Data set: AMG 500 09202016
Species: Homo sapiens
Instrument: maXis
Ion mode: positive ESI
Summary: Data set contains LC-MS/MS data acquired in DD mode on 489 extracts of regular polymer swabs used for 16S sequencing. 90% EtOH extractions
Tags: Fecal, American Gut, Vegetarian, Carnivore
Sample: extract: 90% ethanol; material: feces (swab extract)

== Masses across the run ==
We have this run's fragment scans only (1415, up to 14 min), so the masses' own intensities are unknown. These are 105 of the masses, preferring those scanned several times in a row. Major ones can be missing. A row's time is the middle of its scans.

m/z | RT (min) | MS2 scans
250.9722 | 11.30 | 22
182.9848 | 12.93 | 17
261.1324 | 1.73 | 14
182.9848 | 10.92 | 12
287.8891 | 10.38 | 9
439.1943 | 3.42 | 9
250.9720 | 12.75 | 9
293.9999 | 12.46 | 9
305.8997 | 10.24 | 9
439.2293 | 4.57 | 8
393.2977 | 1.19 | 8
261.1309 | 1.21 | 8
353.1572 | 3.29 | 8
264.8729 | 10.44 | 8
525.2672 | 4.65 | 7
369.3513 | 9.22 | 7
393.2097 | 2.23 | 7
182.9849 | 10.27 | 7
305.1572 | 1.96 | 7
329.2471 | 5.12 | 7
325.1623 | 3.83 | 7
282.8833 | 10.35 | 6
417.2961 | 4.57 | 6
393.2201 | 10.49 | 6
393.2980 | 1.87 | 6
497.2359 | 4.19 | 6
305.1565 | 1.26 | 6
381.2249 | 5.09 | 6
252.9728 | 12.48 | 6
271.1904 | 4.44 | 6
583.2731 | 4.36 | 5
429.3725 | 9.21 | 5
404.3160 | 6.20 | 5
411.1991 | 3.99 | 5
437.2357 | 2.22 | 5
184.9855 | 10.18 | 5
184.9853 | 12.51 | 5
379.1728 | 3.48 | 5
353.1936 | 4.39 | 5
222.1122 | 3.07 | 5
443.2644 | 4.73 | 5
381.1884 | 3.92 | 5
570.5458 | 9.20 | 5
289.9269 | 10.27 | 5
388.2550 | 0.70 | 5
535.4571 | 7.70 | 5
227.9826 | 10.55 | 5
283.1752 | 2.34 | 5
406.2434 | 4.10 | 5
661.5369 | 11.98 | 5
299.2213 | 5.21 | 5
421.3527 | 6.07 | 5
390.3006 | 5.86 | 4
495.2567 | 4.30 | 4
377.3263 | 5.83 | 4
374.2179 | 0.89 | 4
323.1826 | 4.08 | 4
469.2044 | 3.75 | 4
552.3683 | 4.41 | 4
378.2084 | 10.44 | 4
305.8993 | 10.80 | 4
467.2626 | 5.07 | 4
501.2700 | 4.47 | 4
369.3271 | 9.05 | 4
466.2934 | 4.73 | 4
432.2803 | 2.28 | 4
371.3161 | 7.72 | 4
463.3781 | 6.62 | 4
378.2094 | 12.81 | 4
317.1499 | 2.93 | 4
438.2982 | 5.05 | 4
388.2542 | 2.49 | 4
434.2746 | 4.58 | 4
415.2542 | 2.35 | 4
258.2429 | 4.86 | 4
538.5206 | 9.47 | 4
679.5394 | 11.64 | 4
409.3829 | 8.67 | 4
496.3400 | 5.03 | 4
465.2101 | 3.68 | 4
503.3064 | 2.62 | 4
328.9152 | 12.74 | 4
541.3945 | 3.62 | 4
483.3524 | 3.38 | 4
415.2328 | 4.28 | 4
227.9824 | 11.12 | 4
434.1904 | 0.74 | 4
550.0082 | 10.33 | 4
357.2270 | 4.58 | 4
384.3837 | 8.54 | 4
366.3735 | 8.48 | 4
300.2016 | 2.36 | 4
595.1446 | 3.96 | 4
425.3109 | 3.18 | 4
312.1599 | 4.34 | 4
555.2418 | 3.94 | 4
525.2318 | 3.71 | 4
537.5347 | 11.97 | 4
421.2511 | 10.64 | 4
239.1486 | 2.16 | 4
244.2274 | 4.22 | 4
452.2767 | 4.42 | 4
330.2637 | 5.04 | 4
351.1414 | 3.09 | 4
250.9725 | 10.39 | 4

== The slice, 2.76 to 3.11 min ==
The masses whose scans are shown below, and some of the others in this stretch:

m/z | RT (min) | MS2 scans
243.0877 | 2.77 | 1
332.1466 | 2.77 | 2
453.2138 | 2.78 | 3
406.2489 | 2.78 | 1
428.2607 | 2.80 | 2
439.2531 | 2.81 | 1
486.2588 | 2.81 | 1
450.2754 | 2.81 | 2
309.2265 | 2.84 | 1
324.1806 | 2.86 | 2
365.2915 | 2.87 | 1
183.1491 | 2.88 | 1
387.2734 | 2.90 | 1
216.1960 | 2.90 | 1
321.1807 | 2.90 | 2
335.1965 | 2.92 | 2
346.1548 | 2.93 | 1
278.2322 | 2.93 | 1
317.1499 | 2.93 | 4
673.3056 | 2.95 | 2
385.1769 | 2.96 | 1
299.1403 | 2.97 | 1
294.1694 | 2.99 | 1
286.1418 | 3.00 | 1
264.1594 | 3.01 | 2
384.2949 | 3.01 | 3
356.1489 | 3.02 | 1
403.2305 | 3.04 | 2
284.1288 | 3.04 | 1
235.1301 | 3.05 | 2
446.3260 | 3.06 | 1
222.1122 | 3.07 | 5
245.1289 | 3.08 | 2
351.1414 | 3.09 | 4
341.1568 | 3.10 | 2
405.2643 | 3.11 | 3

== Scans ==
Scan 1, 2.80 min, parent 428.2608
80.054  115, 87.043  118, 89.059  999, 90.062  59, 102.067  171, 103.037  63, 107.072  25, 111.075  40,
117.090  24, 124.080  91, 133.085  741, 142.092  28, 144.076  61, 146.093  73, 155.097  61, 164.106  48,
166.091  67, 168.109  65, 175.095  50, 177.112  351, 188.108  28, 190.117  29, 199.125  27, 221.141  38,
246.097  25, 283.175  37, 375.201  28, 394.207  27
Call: By mass alone: 133.085 C6H13O3+, 89.059 C4H9O2+.

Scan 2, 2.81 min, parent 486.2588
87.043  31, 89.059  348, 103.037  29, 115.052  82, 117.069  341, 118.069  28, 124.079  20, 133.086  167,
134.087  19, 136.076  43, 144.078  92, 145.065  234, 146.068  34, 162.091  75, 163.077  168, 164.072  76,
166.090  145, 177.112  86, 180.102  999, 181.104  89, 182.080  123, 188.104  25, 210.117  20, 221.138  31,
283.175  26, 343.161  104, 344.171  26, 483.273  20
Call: By mass alone: 133.086 C6H13O3+, 117.069 C9H9+, 89.059 C4H9O2+.

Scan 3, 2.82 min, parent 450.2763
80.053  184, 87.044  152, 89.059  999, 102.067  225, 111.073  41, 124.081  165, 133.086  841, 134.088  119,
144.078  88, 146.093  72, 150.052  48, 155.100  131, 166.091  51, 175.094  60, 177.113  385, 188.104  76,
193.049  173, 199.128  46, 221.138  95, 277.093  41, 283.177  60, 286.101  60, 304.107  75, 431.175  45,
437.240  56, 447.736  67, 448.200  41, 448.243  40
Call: By mass alone: 133.086 C6H13O3+, 89.059 C4H9O2+, 87.044 C4H7O2+.

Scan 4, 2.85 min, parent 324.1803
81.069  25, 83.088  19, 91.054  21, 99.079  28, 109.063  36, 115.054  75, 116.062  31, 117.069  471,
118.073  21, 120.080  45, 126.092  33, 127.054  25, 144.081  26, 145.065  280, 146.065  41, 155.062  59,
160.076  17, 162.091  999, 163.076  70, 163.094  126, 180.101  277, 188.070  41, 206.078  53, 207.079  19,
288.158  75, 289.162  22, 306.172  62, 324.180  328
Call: Tentative composition C17H26NO5+. Confidence 0.58.
Peak formulas, by exact mass: m/z 324.180 C17H26NO5+ (precursor); m/z 288.158 C17H22NO3+ loss of 2 H2O; m/z 180.101 C10H14NO2+; m/z 162.091 C10H12NO+; m/z 145.065 C10H9O+; m/z 120.080 C8H10N+; m/z 117.069 C9H9+; m/z 115.054 C9H7+

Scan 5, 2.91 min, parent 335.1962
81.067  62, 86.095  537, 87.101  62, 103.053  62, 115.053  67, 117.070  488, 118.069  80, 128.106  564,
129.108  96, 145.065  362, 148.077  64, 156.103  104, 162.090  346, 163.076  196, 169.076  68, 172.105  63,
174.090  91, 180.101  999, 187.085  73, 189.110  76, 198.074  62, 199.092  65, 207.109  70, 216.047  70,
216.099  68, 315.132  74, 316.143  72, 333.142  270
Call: Ion C18H27N2O4+, likely [M+H]+ of C18H26N2O4; structure open. Confidence 0.79. Likely class: Carboxylic acids and derivatives.
Peak formulas, by exact mass: m/z 198.074 C9H12NO4+; m/z 187.085 C11H11N2O+; m/z 180.101 C10H14NO2+; m/z 174.090 C11H12NO+; m/z 162.090 C10H12NO+; m/z 145.065 C10H9O+; m/z 128.106 C7H14NO+; m/z 117.070 C9H9+; m/z 115.053 C9H7+; m/z 103.053 C8H7+; m/z 86.095 C5H12N+
Possible structures for C18H26N2O4 [M+H]+ (probability): COC(=O)C(Cc1ccccc1)NC(=O)C(CC(C)C)NC(C)=O: 0.09; CC(=O)NC(CC(C)C)C(=O)NC(Cc1ccc(C)cc1)C(=O)O: 0.04; something else: 0.87

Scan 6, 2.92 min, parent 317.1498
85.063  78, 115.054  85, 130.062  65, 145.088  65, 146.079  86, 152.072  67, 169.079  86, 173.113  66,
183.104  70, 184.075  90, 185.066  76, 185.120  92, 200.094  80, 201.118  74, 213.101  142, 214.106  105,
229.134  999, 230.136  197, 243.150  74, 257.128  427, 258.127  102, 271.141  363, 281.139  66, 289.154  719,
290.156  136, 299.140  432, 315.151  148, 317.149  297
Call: Ion C17H21N2O4+, likely [M+H]+ of C17H20N2O4; structure open.

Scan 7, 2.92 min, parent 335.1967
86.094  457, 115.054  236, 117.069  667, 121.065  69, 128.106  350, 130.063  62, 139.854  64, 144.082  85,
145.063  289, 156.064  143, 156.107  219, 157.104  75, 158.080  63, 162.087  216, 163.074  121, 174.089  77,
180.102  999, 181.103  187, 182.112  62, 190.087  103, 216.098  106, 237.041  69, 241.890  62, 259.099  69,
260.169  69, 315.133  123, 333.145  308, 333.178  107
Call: Tentative composition C18H27N2O4+.

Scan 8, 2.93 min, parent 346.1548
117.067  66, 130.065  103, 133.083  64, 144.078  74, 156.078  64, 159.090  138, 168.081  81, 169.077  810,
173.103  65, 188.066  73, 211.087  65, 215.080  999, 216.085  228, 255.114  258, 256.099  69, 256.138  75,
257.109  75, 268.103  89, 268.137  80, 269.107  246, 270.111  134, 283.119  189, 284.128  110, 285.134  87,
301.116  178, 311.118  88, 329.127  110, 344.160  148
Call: Tentative composition C21H20N3O2+.

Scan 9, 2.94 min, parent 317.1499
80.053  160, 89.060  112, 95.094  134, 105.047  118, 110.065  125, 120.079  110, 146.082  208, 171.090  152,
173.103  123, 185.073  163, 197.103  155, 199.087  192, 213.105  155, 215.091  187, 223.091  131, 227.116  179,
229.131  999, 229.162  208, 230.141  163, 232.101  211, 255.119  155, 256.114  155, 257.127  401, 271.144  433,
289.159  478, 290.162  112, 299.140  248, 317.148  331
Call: Ion C17H21N2O4+, likely [M+H]+ of C17H20N2O4; structure open.

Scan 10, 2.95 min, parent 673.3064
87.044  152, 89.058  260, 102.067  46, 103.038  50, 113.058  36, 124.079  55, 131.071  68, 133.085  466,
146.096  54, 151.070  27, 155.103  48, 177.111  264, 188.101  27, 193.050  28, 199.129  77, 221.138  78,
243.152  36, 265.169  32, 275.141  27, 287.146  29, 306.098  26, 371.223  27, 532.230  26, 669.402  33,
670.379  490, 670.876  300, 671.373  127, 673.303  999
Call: Ion C30H50NaO15+, likely [M+Na]+ of C30H50O15; structure open. Confidence 0.71.
Peak formulas, by exact mass: m/z 673.303 C30H50NaO15+ (precursor); m/z 287.146 C12H24NaO6+; m/z 275.141 C20H19O+; m/z 199.129 C9H20NaO3+; m/z 177.111 C8H17O4+; m/z 155.103 C7H16NaO2+; m/z 133.085 C6H13O3+; m/z 103.038 C4H7O3+; m/z 89.058 C4H9O2+; m/z 87.044 C4H7O2+

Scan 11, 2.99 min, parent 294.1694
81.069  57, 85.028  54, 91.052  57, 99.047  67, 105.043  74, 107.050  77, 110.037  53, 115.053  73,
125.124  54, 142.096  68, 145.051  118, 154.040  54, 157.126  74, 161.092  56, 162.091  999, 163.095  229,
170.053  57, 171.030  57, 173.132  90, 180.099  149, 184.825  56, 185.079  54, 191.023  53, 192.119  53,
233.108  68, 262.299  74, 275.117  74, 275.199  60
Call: Tentative composition C16H24NO4+. Confidence 0.81.
Peak formulas, by exact mass: m/z 173.132 C13H17+; m/z 162.091 C10H12NO+; m/z 145.051 C9H7NO+•; m/z 115.053 C9H7+; m/z 85.028 C4H5O2+; m/z 81.069 C6H9+

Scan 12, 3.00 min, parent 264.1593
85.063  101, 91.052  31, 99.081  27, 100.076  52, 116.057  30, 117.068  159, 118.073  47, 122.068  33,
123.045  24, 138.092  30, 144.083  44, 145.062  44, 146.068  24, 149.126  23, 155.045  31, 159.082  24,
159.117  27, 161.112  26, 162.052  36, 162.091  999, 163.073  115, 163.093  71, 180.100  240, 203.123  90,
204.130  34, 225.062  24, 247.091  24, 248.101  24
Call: Ion C15H22NO3+, likely [M+H]+ of C15H21NO3; structure open. Confidence 0.94.
Peak formulas, by exact mass: m/z 162.091 C10H12NO+; m/z 117.068 C9H9+; m/z 100.076 C5H10NO+

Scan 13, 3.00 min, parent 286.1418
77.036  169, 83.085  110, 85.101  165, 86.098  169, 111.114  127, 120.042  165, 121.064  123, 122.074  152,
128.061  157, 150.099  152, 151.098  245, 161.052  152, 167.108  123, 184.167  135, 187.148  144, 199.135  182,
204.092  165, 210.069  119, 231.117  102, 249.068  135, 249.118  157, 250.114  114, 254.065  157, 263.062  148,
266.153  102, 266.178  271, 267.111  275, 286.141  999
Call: Comes out with scan 12, and the two masses fit one molecule, C15H21NO3, as [M+H]+ there and [M+Na]+ here. That would make the ion C15H21NNaO3+.

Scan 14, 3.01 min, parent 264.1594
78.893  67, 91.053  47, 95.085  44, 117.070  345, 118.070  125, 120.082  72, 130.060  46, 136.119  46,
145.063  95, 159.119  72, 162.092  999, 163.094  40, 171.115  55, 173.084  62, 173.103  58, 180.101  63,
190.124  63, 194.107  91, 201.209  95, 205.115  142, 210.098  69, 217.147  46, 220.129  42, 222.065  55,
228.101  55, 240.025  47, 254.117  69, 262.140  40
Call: The ion is C15H22NO3+.

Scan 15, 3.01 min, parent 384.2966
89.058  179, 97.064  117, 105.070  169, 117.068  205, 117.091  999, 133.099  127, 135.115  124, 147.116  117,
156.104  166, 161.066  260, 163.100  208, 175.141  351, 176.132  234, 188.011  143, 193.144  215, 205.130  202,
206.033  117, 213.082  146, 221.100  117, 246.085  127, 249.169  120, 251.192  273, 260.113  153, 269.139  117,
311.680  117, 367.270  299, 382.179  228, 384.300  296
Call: By mass alone: 147.116 C11H15+, 117.091 C6H13O2+, 105.070 C8H9+.

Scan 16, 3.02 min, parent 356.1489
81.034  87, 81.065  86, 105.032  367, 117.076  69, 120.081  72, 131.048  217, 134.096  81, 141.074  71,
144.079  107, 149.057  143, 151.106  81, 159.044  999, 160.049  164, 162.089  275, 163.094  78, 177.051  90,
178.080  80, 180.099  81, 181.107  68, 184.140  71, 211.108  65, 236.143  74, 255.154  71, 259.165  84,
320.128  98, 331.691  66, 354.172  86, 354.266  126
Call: Ion C20H22NO5+, likely [M+H]+ of C20H21NO5; structure open.

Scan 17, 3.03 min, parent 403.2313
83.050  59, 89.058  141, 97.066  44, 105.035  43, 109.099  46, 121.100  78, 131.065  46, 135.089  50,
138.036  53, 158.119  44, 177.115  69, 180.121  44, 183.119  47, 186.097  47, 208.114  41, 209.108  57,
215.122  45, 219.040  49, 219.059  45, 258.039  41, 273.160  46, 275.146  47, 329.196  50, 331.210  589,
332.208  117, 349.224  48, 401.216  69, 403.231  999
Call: By mass alone: 121.100 C9H13+.

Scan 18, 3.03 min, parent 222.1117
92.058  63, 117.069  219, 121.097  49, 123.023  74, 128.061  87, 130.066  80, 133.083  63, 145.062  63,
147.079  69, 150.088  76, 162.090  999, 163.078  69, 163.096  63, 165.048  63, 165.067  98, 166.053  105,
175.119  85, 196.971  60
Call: Tentative composition C12H16NO3+. A better scan would help confirm this. Confidence 0.89.
Peak formulas, by exact mass: m/z 162.090 C10H12NO+ loss of C2H4O2; m/z 117.069 C9H9+

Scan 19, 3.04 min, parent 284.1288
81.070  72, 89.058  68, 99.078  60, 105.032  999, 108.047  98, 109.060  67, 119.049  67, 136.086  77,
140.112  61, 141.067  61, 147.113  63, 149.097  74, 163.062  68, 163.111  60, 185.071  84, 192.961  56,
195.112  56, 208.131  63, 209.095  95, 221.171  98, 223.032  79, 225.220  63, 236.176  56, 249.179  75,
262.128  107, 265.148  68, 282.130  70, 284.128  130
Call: Tentative composition C17H18NO3+. Confidence 0.62.
Peak formulas, by exact mass: m/z 284.128 C17H18NO3+ (precursor); m/z 209.095 C15H13O+ loss of C2H5NO2; m/z 163.111 C11H15O+; m/z 119.049 C8H7O+; m/z 105.032 C7H5O+; m/z 81.070 C6H9+

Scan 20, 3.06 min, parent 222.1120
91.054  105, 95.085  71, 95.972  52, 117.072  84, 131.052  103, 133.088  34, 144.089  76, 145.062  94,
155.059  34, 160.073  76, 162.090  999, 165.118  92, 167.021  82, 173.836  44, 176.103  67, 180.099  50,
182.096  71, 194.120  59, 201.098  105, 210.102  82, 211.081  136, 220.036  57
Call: The ion is C12H16NO3+. Confidence 0.91.
Peak formulas, by exact mass: m/z 162.090 C10H12NO+ loss of C2H4O2; m/z 95.085 C7H11+; m/z 91.054 C7H7+

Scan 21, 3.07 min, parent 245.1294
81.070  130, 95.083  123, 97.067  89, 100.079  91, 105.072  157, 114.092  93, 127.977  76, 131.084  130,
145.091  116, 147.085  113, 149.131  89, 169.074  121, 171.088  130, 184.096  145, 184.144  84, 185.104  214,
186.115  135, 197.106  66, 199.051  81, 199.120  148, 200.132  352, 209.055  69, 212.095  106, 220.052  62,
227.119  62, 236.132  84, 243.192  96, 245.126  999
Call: Tentative composition C14H17N2O2+. A better scan would help confirm this.

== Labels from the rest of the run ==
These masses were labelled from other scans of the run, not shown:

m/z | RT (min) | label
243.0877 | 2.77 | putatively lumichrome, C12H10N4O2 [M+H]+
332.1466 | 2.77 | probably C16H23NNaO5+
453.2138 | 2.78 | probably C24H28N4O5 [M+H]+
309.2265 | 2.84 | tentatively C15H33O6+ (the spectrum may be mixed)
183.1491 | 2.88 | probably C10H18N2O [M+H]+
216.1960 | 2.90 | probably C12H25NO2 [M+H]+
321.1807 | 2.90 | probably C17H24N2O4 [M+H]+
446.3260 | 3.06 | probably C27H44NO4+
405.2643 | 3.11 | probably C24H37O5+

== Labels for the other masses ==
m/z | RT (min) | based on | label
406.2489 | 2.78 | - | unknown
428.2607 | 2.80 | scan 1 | unknown
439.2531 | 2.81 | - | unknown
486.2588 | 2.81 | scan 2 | unknown
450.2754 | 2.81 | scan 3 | unknown
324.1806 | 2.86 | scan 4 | tentatively C17H26NO5+
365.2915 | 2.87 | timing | probably [2M+H]+ of the molecule that gives 183.1491 (C10H18N2O)
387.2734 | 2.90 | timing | probably [2M+Na]+ of the molecule that gives 183.1491 (C10H18N2O)
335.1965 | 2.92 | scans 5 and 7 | probably C18H26N2O4 [M+H]+
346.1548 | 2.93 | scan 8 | tentatively C21H20N3O2+
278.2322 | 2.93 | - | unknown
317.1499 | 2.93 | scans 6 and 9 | probably C17H20N2O4 [M+H]+
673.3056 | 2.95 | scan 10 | probably C30H50O15 [M+Na]+
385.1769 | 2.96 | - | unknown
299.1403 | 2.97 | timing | probably [M+H-H2O]+ of the molecule that gives 317.1499 (C17H20N2O4)
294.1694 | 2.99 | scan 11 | tentatively C16H24NO4+
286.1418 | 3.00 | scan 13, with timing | probably [M+Na]+ of the molecule that gives 264.1594 (C15H21NO3)
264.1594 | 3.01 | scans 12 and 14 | probably C15H21NO3 [M+H]+
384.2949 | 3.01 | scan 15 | unknown
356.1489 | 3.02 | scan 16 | probably C20H21NO5 [M+H]+
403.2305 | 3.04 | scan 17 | unknown
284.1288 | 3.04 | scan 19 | tentatively C17H18NO3+
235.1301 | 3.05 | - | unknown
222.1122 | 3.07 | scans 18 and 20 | tentatively C12H16NO3+
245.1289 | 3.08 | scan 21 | tentatively C14H17N2O2+
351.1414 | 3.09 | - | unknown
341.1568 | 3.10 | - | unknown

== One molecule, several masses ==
- At 2.88 min, 3 masses probably come from one molecule, C10H18N2O: 183.1491 [M+H]+, 365.2915 [2M+H]+ and 387.2734 [2M+Na]+.
- At 2.93 min, 2 masses probably come from one molecule, C17H20N2O4: 317.1499 [M+H]+ and 299.1403 [M+H-H2O]+.
- At 3.01 min, 2 masses probably come from one molecule, C15H21NO3: 264.1594 [M+H]+ and 286.1418 [M+Na]+.